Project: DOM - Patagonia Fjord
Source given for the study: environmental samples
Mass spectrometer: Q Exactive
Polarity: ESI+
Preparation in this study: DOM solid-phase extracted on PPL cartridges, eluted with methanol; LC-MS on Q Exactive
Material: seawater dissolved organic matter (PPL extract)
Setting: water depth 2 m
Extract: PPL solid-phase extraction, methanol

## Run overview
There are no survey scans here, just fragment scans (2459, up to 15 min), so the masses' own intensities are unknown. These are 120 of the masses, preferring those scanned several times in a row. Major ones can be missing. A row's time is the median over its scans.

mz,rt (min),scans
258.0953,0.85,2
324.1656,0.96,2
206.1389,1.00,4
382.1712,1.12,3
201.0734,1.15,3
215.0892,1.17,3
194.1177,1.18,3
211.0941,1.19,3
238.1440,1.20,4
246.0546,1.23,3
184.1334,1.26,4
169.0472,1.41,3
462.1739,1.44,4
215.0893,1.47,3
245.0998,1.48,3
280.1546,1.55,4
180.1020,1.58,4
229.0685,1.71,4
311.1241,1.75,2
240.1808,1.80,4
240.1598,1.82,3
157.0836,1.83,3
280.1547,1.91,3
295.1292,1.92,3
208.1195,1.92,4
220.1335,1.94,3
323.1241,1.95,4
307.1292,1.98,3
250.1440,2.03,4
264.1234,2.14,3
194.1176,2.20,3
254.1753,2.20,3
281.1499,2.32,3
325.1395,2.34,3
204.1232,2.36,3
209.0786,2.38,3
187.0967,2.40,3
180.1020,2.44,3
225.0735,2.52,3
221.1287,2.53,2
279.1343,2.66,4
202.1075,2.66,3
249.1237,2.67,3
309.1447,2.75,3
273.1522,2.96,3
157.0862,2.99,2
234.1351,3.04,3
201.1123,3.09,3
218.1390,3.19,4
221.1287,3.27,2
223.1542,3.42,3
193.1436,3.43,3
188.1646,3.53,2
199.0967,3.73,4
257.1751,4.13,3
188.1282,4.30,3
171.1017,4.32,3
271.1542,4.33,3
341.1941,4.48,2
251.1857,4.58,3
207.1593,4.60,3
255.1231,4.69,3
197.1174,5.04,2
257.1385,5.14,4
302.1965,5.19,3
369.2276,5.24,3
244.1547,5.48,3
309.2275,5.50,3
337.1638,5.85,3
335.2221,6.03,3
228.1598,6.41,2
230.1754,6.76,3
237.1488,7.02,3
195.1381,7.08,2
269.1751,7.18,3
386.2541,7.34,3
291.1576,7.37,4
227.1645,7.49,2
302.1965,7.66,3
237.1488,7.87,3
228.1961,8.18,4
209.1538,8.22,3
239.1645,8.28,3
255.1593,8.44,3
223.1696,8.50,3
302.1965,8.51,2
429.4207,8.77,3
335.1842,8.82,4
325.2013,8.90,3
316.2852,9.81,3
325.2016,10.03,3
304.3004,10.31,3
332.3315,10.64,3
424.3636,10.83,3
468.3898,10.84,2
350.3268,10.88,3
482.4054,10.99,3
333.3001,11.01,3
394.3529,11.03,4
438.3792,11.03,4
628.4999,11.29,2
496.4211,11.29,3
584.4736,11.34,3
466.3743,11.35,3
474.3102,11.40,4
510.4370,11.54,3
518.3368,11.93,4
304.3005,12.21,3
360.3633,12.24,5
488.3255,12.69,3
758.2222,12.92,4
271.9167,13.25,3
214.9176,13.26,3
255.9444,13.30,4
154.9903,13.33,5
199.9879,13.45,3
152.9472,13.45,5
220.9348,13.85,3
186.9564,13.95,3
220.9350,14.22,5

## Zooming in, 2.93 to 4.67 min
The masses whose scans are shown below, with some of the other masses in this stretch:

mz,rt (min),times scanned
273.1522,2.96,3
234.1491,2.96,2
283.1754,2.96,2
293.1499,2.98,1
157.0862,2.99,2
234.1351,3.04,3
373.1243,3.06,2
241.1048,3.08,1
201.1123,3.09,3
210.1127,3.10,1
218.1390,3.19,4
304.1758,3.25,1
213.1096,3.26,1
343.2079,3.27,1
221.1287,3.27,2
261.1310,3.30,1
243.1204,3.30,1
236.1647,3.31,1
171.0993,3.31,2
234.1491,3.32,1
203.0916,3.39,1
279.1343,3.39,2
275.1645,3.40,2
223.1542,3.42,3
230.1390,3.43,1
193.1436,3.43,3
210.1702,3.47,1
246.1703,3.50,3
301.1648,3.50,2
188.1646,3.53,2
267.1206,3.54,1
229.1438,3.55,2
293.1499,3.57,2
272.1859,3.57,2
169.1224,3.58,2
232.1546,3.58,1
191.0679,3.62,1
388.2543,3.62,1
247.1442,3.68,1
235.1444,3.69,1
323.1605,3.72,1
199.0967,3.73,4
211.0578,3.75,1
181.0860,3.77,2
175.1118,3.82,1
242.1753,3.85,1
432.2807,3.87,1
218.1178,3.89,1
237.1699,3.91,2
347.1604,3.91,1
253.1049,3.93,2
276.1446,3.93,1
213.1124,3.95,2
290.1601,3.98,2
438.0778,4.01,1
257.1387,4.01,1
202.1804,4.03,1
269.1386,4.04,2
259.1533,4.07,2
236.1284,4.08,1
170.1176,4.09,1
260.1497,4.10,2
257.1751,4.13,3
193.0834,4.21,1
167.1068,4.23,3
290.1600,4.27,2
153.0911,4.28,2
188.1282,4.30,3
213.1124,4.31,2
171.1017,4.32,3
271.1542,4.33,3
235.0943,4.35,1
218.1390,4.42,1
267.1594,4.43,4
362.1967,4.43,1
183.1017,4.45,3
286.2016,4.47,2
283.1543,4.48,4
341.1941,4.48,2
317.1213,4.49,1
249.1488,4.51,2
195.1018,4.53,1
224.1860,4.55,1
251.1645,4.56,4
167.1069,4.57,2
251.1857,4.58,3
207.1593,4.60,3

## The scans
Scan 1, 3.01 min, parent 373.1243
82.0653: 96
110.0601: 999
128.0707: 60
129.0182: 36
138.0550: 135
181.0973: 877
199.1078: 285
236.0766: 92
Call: Best ion formula, uncertain: C15H21N2O9+.
Fragment ions: 236.0766 C8H14NO7+; 199.1078 C9H15N2O3+; 181.0973 C9H13N2O2+; 138.0550 C7H8NO2+; 128.0707 C6H10NO2+; 110.0601 C6H8NO+; 82.0653 C5H8N+

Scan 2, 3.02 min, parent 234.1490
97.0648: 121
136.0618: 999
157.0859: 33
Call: The ion is C14H20NO2+. Another ion of the same compound would help confirm this. Some main peaks are unassigned, so the spectrum may be mixed.

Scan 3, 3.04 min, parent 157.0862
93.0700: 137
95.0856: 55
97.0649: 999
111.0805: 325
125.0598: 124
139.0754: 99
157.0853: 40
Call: C8H13O3+; most likely C8H12O3 as [M+H]+. No structure assigned. Class: Lactones.
Chance of each structure for C8H12O3 [M+H]+: 4-(3-oxobutyl)oxolan-2-one, CC(=O)CCC1COC(=O)C1, p=12%; 5-(3-oxobutyl)oxolan-2-one, CC(=O)CCC1CCC(=O)O1, p=7%; 5,5-dimethyl-3,3a,6,6a-tetrahydrofuro[3,2-b]furan-2-one, CC1(C)CC2OC(=O)CC2O1, p=6%; other, p=75%
Fragment ions: 157.0853 C8H13O3+ precursor; 139.0754 C8H11O2+ (loss of H2O); 125.0598 C7H9O2+ (loss of CH4O); 111.0805 C7H11O+ (loss of CH2O2); 97.0649 C6H9O+ (loss of C2H4O2); 95.0856 C7H11+ (loss of CH2O3); 93.0700 C7H9+ (loss of CH2O2 + H2O)

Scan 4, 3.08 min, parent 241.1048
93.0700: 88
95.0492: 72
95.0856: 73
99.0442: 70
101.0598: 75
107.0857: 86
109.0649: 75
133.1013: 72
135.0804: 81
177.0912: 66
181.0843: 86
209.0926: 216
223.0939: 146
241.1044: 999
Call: The ion is C10H18NaO5+. Another ion of the same compound would help confirm this.
Fragment ions: 241.1044 C10H18NaO5+ precursor; 223.0939 C10H16NaO4+ (loss of H2O); 181.0843 C8H14NaO3+ (loss of C2H4O2); 109.0649 C7H9O+; 107.0857 C8H11+; 101.0598 C5H9O2+; 99.0442 C5H7O2+; 95.0856 C7H11+; 95.0492 C6H7O+; 93.0700 C7H9+

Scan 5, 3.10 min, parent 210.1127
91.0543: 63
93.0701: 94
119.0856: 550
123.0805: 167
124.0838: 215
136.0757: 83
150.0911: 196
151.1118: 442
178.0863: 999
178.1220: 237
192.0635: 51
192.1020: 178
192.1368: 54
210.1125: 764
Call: C11H16NO3+; most likely C11H15NO3 as [M+H]+. No structure assigned.
Fragment ions: 210.1125 C11H16NO3+ precursor; 192.1020 C11H14NO2+ (loss of H2O); 178.0863 C10H12NO2+ (loss of CH4O); 151.1118 C10H15O+ (loss of CHNO2); 150.0911 C9H12NO+ (loss of C2H4O2); 136.0757 C8H10NO+ (loss of C3H6O2); 119.0856 C9H11+ (loss of C2H5NO3); 93.0701 C7H9+; 91.0543 C7H7+

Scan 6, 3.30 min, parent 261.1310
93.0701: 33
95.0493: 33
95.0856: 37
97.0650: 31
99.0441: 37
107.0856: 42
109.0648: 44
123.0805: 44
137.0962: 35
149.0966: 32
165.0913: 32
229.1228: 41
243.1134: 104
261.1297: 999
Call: Low-mass fragments fit 149.0966 C10H13O+, 137.0962 C9H13O+, 109.0648 C7H9O+, 107.0856 C8H11+, 97.0650 C6H9O+, 95.0856 C7H11+, 95.0493 C6H7O+, 93.0701 C7H9+.

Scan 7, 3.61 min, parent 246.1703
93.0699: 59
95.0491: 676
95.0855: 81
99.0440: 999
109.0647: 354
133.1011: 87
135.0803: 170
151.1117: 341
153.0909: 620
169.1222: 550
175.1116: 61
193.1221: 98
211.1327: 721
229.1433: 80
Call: The ion is C12H24NO4+.
Fragment ions: 229.1433 C12H21O4+ (loss of NH3); 211.1327 C12H19O3+ (loss of H2O + NH3); 193.1221 C12H17O2+ (loss of 2 H2O + NH3); 175.1116 C12H15O+; 169.1222 C10H17O2+ (loss of C2H7NO2); 153.0909 C9H13O2+; 151.1117 C10H15O+; 109.0647 C7H9O+; 99.0440 C5H7O2+; 95.0855 C7H11+; 95.0491 C6H7O+; 93.0699 C7H9+

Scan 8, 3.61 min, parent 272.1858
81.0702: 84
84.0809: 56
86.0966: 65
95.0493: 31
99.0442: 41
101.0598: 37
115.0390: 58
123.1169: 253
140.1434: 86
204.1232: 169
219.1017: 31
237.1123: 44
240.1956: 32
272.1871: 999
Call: C14H26NO4+; most likely C14H25NO4 as [M+H]+. No structure assigned.
Chance of each structure for C14H25NO4 [M+H]+: CC1(C)CC(OC(=O)CCCC(=O)O)CC(C)(C)N1, p=14%; other, p=86%
Fragment ions: 272.1871 C14H26NO4+ precursor; 204.1232 C9H18NO4+ (loss of C5H8); 140.1434 C9H18N+; 123.1169 C9H15+; 115.0390 C5H7O3+; 101.0598 C5H9O2+; 99.0442 C5H7O2+; 95.0493 C6H7O+; 86.0966 C5H12N+; 84.0809 C5H10N+; 81.0702 C6H9+

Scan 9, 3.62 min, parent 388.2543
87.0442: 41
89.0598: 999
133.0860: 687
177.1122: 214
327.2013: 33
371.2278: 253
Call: Best structure, with high confidence: Octaethylene glycol, OCCOCCOCCOCCOCCOCCOCCOCCO (C16H34O9, [M+NH4]+). Class: Organooxygen compounds.
Chance of each structure for C16H34O9 [M+NH4]+: Octaethylene glycol, OCCOCCOCCOCCOCCOCCOCCOCCO, p=91%; other, p=9%
Fragment ions: 371.2278 C16H35O9+ (loss of NH3); 177.1122 C8H17O4+ (piece *CCOCCOCCOCCO); 89.0598 C4H9O2+ (piece *CCOCCO); 87.0442 C4H7O2+

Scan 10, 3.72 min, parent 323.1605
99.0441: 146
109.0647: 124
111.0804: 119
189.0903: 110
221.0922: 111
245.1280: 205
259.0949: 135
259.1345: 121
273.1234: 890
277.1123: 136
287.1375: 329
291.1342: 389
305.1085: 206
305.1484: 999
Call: Mass differences fit CH4O to 291.1342. Low-mass fragments fit 111.0804 C7H11O+, 109.0647 C7H9O+, 99.0441 C5H7O2+.

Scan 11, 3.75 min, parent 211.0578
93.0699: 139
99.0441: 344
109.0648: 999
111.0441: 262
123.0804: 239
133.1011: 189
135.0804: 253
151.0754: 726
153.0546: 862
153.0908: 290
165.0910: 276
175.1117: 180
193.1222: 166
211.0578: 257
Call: Low-mass fragments fit 111.0441 C6H7O2+, 109.0648 C7H9O+, 99.0441 C5H7O2+.

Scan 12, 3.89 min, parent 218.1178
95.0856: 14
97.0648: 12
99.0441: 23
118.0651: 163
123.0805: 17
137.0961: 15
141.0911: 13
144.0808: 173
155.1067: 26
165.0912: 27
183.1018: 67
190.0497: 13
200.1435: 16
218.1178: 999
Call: C13H16NO2+; most likely C13H15NO2 as [M+H]+. No structure assigned.
Fragment ions: 218.1178 C13H16NO2+ precursor; 165.0912 C10H13O2+ (loss of C3H3N); 144.0808 C10H10N+ (loss of C3H6O2); 141.0911 C8H13O2+ (loss of C5H3N); 137.0961 C9H13O+ (loss of C4H3NO); 118.0651 C8H8N+; 99.0441 C5H7O2+; 97.0648 C6H9O+; 95.0856 C7H11+

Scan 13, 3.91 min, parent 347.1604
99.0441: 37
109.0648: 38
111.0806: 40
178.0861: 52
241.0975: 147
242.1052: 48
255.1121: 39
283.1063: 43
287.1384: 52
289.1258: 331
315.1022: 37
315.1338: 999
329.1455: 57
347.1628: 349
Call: C18H23N2O5+; most likely C18H22N2O5 as [M+H]+. No structure assigned.
Fragment ions: 347.1628 C18H23N2O5+ precursor; 315.1338 C17H19N2O4+ (loss of CH4O); 287.1384 C16H19N2O3+ (loss of C2H4O2); 241.0975 C14H13N2O2+; 178.0861 C10H12NO2+

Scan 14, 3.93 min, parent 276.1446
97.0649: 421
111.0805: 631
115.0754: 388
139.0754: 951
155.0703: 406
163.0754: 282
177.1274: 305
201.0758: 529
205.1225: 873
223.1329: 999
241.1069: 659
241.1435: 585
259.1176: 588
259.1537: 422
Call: C12H22NO6+; most likely C12H18O6 as [M+NH4]+. No structure assigned.
Fragment ions: 259.1176 C12H19O6+ (loss of NH3); 241.1069 C12H17O5+ (loss of H2O + NH3); 201.0758 C9H13O5+ (loss of C3H9NO); 163.0754 C10H11O2+; 155.0703 C8H11O3+; 139.0754 C8H11O2+; 115.0754 C6H11O2+; 111.0805 C7H11O+; 97.0649 C6H9O+

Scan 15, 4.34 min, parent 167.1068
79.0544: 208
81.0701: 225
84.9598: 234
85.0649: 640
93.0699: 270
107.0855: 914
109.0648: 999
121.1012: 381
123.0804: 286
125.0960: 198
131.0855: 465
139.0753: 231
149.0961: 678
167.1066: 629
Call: The ion is C10H15O2+.
Fragment ions: 167.1066 C10H15O2+ precursor; 149.0961 C10H13O+ (loss of H2O); 139.0753 C8H11O2+ (loss of C2H4); 131.0855 C10H11+ (loss of 2 H2O); 125.0960 C8H13O+ (loss of C2H2O); 109.0648 C7H9O+ (loss of C3H6O); 107.0855 C8H11+ (loss of C2H4O2); 93.0699 C7H9+ (loss of C3H6O2); 85.0649 C5H9O+ (loss of C5H6O); 81.0701 C6H9+ (loss of C4H6O2); 79.0544 C6H7+ (loss of C4H8O2)

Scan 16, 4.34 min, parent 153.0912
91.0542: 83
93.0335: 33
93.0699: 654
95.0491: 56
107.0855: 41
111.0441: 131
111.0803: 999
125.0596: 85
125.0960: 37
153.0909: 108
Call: The ion is C9H13O2+.
Fragment ions: 153.0909 C9H13O2+ precursor; 125.0596 C7H9O2+ (loss of C2H4); 111.0803 C7H11O+ (loss of C2H2O); 111.0441 C6H7O2+ (loss of C3H6); 107.0855 C8H11+ (loss of CH2O2); 95.0491 C6H7O+ (loss of C3H6O); 93.0699 C7H9+ (loss of C2H4O2); 91.0542 C7H7+ (loss of C2H6O2)

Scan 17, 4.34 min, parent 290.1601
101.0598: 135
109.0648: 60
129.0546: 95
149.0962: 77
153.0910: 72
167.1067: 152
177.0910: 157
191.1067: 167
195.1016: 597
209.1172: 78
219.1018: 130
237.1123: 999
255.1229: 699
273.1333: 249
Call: C13H24NO6+; most likely C13H20O6 as [M+NH4]+. No structure assigned.
Fragment ions: 273.1333 C13H21O6+ (loss of NH3); 255.1229 C13H19O5+ (loss of H2O + NH3); 237.1123 C13H17O4+ (loss of 2 H2O + NH3); 219.1018 C13H15O3+; 209.1172 C12H17O3+; 195.1016 C11H15O3+; 191.1067 C12H15O2+; 177.0910 C11H13O2+; 167.1067 C10H15O2+; 153.0910 C9H13O2+; 149.0962 C10H13O+; 129.0546 C6H9O3+; 109.0648 C7H9O+; 101.0598 C5H9O2+

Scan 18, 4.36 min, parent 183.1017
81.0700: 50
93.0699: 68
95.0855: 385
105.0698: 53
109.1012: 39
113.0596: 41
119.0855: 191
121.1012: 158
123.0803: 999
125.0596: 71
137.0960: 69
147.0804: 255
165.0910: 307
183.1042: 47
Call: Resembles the [M+H]+ spectrum of a known compound (COc1ccc(OC)c(CCN)c1, m/z 182.1176); the precursor differs by +O -HN. That gives C10H14O3 ([M+H]+). The formula is firmer than the structure.
Fragment ions: 165.0910 C10H13O2+ (loss of H2O); 147.0804 C10H11O+ (loss of 2 H2O); 137.0960 C9H13O+ (loss of CH2O2); 125.0596 C7H9O2+ (loss of C3H6O); 119.0855 C9H11+ (loss of CH2O2 + H2O); 113.0596 C6H9O2+ (loss of C4H6O); 109.1012 C8H13+ (loss of C2H2O3); 105.0698 C8H9+ (loss of C2H6O3); 95.0855 C7H11+ (loss of C3H4O3); 93.0699 C7H9+ (loss of C3H6O3); 81.0700 C6H9+

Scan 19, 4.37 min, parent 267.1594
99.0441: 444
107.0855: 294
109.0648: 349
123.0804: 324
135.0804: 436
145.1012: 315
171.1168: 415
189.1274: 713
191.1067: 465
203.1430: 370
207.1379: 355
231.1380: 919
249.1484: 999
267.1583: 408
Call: The ion is C15H23O4+.
Fragment ions: 267.1583 C15H23O4+ precursor; 249.1484 C15H21O3+ (loss of H2O); 231.1380 C15H19O2+ (loss of 2 H2O); 207.1379 C13H19O2+ (loss of C2H4O2); 203.1430 C14H19O+ (loss of CH2O2 + H2O); 191.1067 C12H15O2+ (loss of C3H8O2); 189.1274 C13H17O+ (loss of C2H6O3); 171.1168 C13H15+; 145.1012 C11H13+; 109.0648 C7H9O+; 107.0855 C8H11+; 99.0441 C5H7O2+

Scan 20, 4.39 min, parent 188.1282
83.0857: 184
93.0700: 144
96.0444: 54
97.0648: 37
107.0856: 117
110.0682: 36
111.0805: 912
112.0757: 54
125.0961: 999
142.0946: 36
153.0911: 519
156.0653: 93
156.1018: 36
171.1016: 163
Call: The ion is C9H18NO3+.
Fragment ions: 171.1016 C9H15O3+ (loss of NH3); 153.0911 C9H13O2+ (loss of H2O + NH3); 125.0961 C8H13O+ (loss of CH5NO2); 111.0805 C7H11O+ (loss of C2H7NO2); 107.0856 C8H11+; 93.0700 C7H9+; 83.0857 C6H11+

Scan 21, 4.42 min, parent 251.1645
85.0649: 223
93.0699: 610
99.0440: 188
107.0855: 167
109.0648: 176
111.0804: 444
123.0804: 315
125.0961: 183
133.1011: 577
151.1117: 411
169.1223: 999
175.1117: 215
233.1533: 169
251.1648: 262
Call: The ion is C15H23O3+.
Fragment ions: 251.1648 C15H23O3+ precursor; 233.1533 C15H21O2+ (loss of H2O); 175.1117 C12H15O+ (loss of C3H8O2); 169.1223 C10H17O2+ (loss of C5H6O); 151.1117 C10H15O+; 125.0961 C8H13O+; 111.0804 C7H11O+; 109.0648 C7H9O+; 107.0855 C8H11+; 99.0440 C5H7O2+; 93.0699 C7H9+; 85.0649 C5H9O+

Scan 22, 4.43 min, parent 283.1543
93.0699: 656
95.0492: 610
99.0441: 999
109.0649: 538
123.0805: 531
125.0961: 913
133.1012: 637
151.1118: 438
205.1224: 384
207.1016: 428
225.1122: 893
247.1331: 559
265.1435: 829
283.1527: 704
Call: The ion is C15H23O5+.
Fragment ions: 283.1527 C15H23O5+ precursor; 265.1435 C15H21O4+ (loss of H2O); 247.1331 C15H19O3+ (loss of 2 H2O); 225.1122 C12H17O4+ (loss of C3H6O); 207.1016 C12H15O3+ (loss of C3H8O2); 205.1224 C13H17O2+ (loss of C2H6O3); 151.1118 C10H15O+; 125.0961 C8H13O+; 109.0649 C7H9O+; 99.0441 C5H7O2+; 95.0492 C6H7O+; 93.0699 C7H9+

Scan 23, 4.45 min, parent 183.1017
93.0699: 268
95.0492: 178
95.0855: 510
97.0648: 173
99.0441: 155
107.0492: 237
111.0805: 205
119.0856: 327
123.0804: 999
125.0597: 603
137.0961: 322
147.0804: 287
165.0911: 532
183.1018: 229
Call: The ion is C10H15O3+.
Fragment ions: 183.1018 C10H15O3+ precursor; 165.0911 C10H13O2+ (loss of H2O); 147.0804 C10H11O+ (loss of 2 H2O); 137.0961 C9H13O+ (loss of CH2O2); 125.0597 C7H9O2+ (loss of C3H6O); 119.0856 C9H11+ (loss of CH2O2 + H2O); 111.0805 C7H11O+ (loss of C3H4O2); 107.0492 C7H7O+ (loss of C3H8O2); 99.0441 C5H7O2+ (loss of C5H8O); 97.0648 C6H9O+ (loss of C4H6O2); 95.0855 C7H11+ (loss of C3H4O3); 95.0492 C6H7O+ (loss of C4H8O2); 93.0699 C7H9+ (loss of C3H6O3)

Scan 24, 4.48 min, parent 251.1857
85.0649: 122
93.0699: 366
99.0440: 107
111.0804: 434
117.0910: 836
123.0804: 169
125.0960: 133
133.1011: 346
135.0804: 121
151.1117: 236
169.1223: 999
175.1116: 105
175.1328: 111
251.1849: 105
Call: C12H27O5+; most likely C12H26O5 as [M+H]+. No structure assigned.
Fragment ions: 251.1849 C12H27O5+ precursor; 175.1328 C9H19O3+ (loss of C3H8O2); 169.1223 C10H17O2+; 151.1117 C10H15O+; 125.0960 C8H13O+; 117.0910 C6H13O2+; 111.0804 C7H11O+; 99.0440 C5H7O2+; 93.0699 C7H9+; 85.0649 C5H9O+

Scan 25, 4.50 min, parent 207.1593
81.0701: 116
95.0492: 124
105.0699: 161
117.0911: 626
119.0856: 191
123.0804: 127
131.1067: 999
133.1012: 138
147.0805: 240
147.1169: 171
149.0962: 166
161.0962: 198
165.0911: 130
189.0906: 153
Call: C10H23O4+; most likely C10H22O4 as [M+H]+. No structure assigned. Class: Organooxygen compounds.
Fragment ions: 131.1067 C7H15O2+ (loss of C3H8O2); 119.0856 C9H11+; 117.0911 C6H13O2+ (loss of C4H10O2); 105.0699 C8H9+; 95.0492 C6H7O+; 81.0701 C6H9+

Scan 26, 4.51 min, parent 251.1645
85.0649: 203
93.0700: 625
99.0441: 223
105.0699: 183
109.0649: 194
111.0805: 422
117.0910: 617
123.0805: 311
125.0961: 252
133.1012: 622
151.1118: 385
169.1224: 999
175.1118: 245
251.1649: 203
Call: The ion is C15H23O3+.
Fragment ions: 251.1649 C15H23O3+ precursor; 175.1118 C12H15O+ (loss of C3H8O2); 169.1224 C10H17O2+ (loss of C5H6O); 151.1118 C10H15O+; 125.0961 C8H13O+; 117.0910 C6H13O2+; 111.0805 C7H11O+; 109.0649 C7H9O+; 105.0699 C8H9+; 99.0441 C5H7O2+; 93.0700 C7H9+; 85.0649 C5H9O+

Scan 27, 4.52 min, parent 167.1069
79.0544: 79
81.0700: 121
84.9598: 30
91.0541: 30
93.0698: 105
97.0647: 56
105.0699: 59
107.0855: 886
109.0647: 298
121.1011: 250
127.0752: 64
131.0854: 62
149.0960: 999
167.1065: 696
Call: The ion is C10H15O2+.
Fragment ions: 167.1065 C10H15O2+ precursor; 149.0960 C10H13O+ (loss of H2O); 131.0854 C10H11+ (loss of 2 H2O); 127.0752 C7H11O2+ (loss of C3H4); 109.0647 C7H9O+ (loss of C3H6O); 107.0855 C8H11+ (loss of C2H4O2); 105.0699 C8H9+ (loss of C2H6O2); 97.0647 C6H9O+ (loss of C4H6O); 93.0698 C7H9+ (loss of C3H6O2); 81.0700 C6H9+ (loss of C4H6O2); 79.0544 C6H7+ (loss of C4H8O2)

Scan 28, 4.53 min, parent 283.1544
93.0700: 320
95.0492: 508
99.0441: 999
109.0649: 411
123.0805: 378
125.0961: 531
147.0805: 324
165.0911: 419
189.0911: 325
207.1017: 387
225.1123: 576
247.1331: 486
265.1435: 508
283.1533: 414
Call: The ion is C15H23O5+.
Fragment ions: 283.1533 C15H23O5+ precursor; 265.1435 C15H21O4+ (loss of H2O); 247.1331 C15H19O3+ (loss of 2 H2O); 225.1123 C12H17O4+ (loss of C3H6O); 207.1017 C12H15O3+ (loss of C3H8O2); 189.0911 C12H13O2+; 165.0911 C10H13O2+; 147.0805 C10H11O+; 125.0961 C8H13O+; 109.0649 C7H9O+; 99.0441 C5H7O2+; 95.0492 C6H7O+; 93.0700 C7H9+

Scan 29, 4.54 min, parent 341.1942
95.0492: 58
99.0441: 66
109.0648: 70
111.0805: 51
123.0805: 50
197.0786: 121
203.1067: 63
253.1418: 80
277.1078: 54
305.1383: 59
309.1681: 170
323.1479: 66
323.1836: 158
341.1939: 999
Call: C16H30NaO6+; most likely C16H30O6 as [M+Na]+. No structure assigned.
Fragment ions: 341.1939 C16H30NaO6+ precursor; 323.1836 C16H28NaO5+ (loss of H2O); 309.1681 C15H26NaO5+ (loss of CH4O); 253.1418 C12H22NaO4+ (loss of C4H8O2); 203.1067 C13H15O2+; 197.0786 C8H14NaO4+; 111.0805 C7H11O+; 109.0648 C7H9O+; 99.0441 C5H7O2+; 95.0492 C6H7O+

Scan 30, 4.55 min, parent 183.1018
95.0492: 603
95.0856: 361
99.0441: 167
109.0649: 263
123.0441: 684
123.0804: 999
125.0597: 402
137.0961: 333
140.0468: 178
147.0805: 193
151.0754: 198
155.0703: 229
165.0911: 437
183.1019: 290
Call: The ion is C10H15O3+.
Fragment ions: 183.1019 C10H15O3+ precursor; 165.0911 C10H13O2+ (loss of H2O); 155.0703 C8H11O3+ (loss of C2H4); 151.0754 C9H11O2+ (loss of CH4O); 147.0805 C10H11O+ (loss of 2 H2O); 140.0468 C7H8O3+•; 137.0961 C9H13O+ (loss of CH2O2); 125.0597 C7H9O2+ (loss of C3H6O); 123.0441 C7H7O2+ (loss of C3H8O); 109.0649 C7H9O+ (loss of C3H6O2); 99.0441 C5H7O2+ (loss of C5H8O); 95.0856 C7H11+ (loss of C3H4O3); 95.0492 C6H7O+ (loss of C4H8O2)

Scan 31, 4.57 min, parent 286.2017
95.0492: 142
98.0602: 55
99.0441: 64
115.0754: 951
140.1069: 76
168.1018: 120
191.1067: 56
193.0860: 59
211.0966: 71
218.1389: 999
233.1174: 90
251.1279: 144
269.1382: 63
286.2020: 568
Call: Best ion formula, uncertain: C15H28NO4+.
Fragment ions: 286.2020 C15H28NO4+ precursor; 218.1389 C10H20NO4+ (loss of C5H8); 191.1067 C12H15O2+; 168.1018 C9H14NO2+; 140.1069 C8H14NO+; 115.0754 C6H11O2+; 99.0441 C5H7O2+; 98.0602 C5H8NO+; 95.0492 C6H7O+

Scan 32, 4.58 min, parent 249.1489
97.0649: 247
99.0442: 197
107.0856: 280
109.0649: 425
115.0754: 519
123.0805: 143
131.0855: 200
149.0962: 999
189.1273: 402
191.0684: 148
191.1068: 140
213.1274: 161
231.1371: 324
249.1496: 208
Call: The ion is C15H21O3+.
Fragment ions: 249.1496 C15H21O3+ precursor; 231.1371 C15H19O2+ (loss of H2O); 213.1274 C15H17O+ (loss of 2 H2O); 191.1068 C12H15O2+ (loss of C3H6O); 189.1273 C13H17O+ (loss of C2H4O2); 149.0962 C10H13O+; 131.0855 C10H11+; 115.0754 C6H11O2+; 109.0649 C7H9O+; 107.0856 C8H11+; 99.0442 C5H7O2+; 97.0649 C6H9O+

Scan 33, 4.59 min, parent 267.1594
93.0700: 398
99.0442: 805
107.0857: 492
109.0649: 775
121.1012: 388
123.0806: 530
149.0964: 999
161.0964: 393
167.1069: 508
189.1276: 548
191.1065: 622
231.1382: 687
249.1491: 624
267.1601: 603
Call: The ion is C15H23O4+.
Fragment ions: 267.1601 C15H23O4+ precursor; 249.1491 C15H21O3+ (loss of H2O); 231.1382 C15H19O2+ (loss of 2 H2O); 191.1065 C12H15O2+ (loss of C3H8O2); 189.1276 C13H17O+ (loss of C2H6O3); 167.1069 C10H15O2+; 161.0964 C11H13O+; 149.0964 C10H13O+; 109.0649 C7H9O+; 107.0857 C8H11+; 99.0442 C5H7O2+; 93.0700 C7H9+

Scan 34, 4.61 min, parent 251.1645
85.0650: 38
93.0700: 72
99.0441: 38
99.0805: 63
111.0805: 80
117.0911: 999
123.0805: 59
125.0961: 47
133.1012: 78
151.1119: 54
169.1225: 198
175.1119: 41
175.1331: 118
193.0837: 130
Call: The ion is C15H23O3+.
Fragment ions: 175.1331 C9H19O3+ (loss of C6H4); 175.1119 C12H15O+ (loss of C3H8O2); 169.1225 C10H17O2+ (loss of C5H6O); 151.1119 C10H15O+; 125.0961 C8H13O+; 117.0911 C6H13O2+; 111.0805 C7H11O+; 99.0805 C6H11O+; 93.0700 C7H9+

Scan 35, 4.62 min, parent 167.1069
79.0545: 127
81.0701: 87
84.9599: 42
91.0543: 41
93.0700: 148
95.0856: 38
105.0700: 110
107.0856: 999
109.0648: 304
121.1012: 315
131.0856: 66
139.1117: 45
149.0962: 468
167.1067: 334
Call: The ion is C10H15O2+. May be an in-source fragment.
Fragment ions: 167.1067 C10H15O2+ precursor; 149.0962 C10H13O+ (loss of H2O); 139.1117 C9H15O+ (loss of CO); 131.0856 C10H11+ (loss of 2 H2O); 109.0648 C7H9O+ (loss of C3H6O); 107.0856 C8H11+ (loss of C2H4O2); 105.0700 C8H9+ (loss of C2H6O2); 93.0700 C7H9+ (loss of C3H6O2); 91.0543 C7H7+ (loss of C3H8O2); 81.0701 C6H9+ (loss of C4H6O2); 79.0545 C6H7+ (loss of C4H8O2)

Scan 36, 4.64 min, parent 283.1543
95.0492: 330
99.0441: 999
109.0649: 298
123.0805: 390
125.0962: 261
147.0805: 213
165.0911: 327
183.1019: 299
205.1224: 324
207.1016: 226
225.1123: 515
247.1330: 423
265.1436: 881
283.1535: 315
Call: The ion is C15H23O5+. Another ion of the same compound would help confirm this.
Fragment ions: 283.1535 C15H23O5+ precursor; 265.1436 C15H21O4+ (loss of H2O); 247.1330 C15H19O3+ (loss of 2 H2O); 225.1123 C12H17O4+ (loss of C3H6O); 207.1016 C12H15O3+ (loss of C3H8O2); 205.1224 C13H17O2+ (loss of C2H6O3); 183.1019 C10H15O3+; 165.0911 C10H13O2+; 147.0805 C10H11O+; 125.0962 C8H13O+; 109.0649 C7H9O+; 99.0441 C5H7O2+; 95.0492 C6H7O+

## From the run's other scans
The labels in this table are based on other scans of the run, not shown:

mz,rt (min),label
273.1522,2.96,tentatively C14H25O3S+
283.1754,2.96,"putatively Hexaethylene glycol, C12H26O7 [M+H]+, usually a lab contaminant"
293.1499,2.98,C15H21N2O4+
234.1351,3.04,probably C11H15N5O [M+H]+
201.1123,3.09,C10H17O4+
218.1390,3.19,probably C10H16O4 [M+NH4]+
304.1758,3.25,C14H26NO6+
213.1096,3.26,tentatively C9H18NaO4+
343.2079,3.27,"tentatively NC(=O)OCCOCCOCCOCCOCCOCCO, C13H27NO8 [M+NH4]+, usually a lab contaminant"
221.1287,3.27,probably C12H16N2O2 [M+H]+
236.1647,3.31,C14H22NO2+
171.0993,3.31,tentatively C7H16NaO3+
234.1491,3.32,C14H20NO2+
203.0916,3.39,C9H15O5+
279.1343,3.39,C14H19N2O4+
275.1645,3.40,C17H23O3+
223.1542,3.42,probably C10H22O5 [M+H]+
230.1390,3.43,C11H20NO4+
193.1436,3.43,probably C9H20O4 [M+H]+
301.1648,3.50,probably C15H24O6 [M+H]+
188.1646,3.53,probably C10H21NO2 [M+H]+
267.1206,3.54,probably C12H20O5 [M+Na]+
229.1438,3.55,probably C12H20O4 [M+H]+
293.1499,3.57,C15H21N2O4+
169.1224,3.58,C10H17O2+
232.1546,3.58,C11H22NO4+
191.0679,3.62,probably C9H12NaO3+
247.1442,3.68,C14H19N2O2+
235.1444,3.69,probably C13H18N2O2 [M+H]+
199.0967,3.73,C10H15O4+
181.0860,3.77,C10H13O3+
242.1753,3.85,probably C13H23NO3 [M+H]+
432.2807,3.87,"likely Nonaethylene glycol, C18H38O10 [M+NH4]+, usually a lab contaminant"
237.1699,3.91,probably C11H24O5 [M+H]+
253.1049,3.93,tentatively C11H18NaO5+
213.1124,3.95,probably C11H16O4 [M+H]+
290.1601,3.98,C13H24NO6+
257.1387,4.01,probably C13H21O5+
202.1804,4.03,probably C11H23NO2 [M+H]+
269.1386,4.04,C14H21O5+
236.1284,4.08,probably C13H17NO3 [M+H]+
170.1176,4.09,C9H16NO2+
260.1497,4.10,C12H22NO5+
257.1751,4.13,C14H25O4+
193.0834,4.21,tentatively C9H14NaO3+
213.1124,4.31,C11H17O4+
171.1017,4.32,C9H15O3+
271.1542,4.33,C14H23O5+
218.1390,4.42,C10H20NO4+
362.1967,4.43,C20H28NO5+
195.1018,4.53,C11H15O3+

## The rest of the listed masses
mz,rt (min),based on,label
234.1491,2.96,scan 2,probably C14H20NO2+ (the spectrum may be mixed)
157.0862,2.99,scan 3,probably C8H12O3 [M+H]+
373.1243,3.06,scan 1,tentatively C15H21N2O9+
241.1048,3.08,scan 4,probably C10H18NaO5+
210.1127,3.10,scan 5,probably C11H15NO3 [M+H]+
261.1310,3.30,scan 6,unknown
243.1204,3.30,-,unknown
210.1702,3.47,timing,probably [M+NH4]+ of the molecule that gives 193.1436 (C9H20O4)
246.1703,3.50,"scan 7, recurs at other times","C12H24NO4+ (perhaps background, or a peak's tail)"
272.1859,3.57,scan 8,probably C14H25NO4 [M+H]+
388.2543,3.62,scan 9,"Octaethylene glycol, C16H34O9 [M+NH4]+, usually a lab contaminant"
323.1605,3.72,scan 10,unknown
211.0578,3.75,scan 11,unknown
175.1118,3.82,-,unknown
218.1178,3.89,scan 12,probably C13H15NO2 [M+H]+
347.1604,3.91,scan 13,probably C18H22N2O5 [M+H]+
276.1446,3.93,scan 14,probably C12H18O6 [M+NH4]+
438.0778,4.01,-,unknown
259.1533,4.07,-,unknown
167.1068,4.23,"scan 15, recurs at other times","C10H15O2+ (perhaps background, or a peak's tail)"
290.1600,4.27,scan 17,probably C13H20O6 [M+NH4]+
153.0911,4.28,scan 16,C9H13O2+
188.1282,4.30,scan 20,C9H18NO3+
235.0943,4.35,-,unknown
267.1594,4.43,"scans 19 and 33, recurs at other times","C15H23O4+ (perhaps background, or a peak's tail)"
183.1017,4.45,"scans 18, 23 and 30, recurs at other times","probably C10H14O3 [M+H]+ (perhaps background, or a peak's tail)"
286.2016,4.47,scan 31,tentatively C15H28NO4+
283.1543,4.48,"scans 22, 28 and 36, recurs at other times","C15H23O5+ (perhaps background, or a peak's tail)"
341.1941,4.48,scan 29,probably C16H30O6 [M+Na]+
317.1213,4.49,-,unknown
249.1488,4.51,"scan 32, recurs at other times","C15H21O3+ (perhaps background, or a peak's tail)"
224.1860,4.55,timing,probably [M+NH4]+ of the molecule that gives 207.1593 (C10H22O4)
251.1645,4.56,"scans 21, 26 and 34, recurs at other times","C15H23O3+ (perhaps background, or a peak's tail)"
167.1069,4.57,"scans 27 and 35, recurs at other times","C10H15O2+ (perhaps background, or a peak's tail)"
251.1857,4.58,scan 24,probably C12H26O5 [M+H]+
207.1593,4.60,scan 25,probably C10H22O4 [M+H]+

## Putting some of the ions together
- At 3.43 min, 2 masses probably come from one molecule, C9H20O4: 193.1436 [M+H]+ and 210.1702 [M+NH4]+.
- At 4.60 min, 2 masses probably come from one molecule, C10H22O4: 207.1593 [M+H]+ and 224.1860 [M+NH4]+.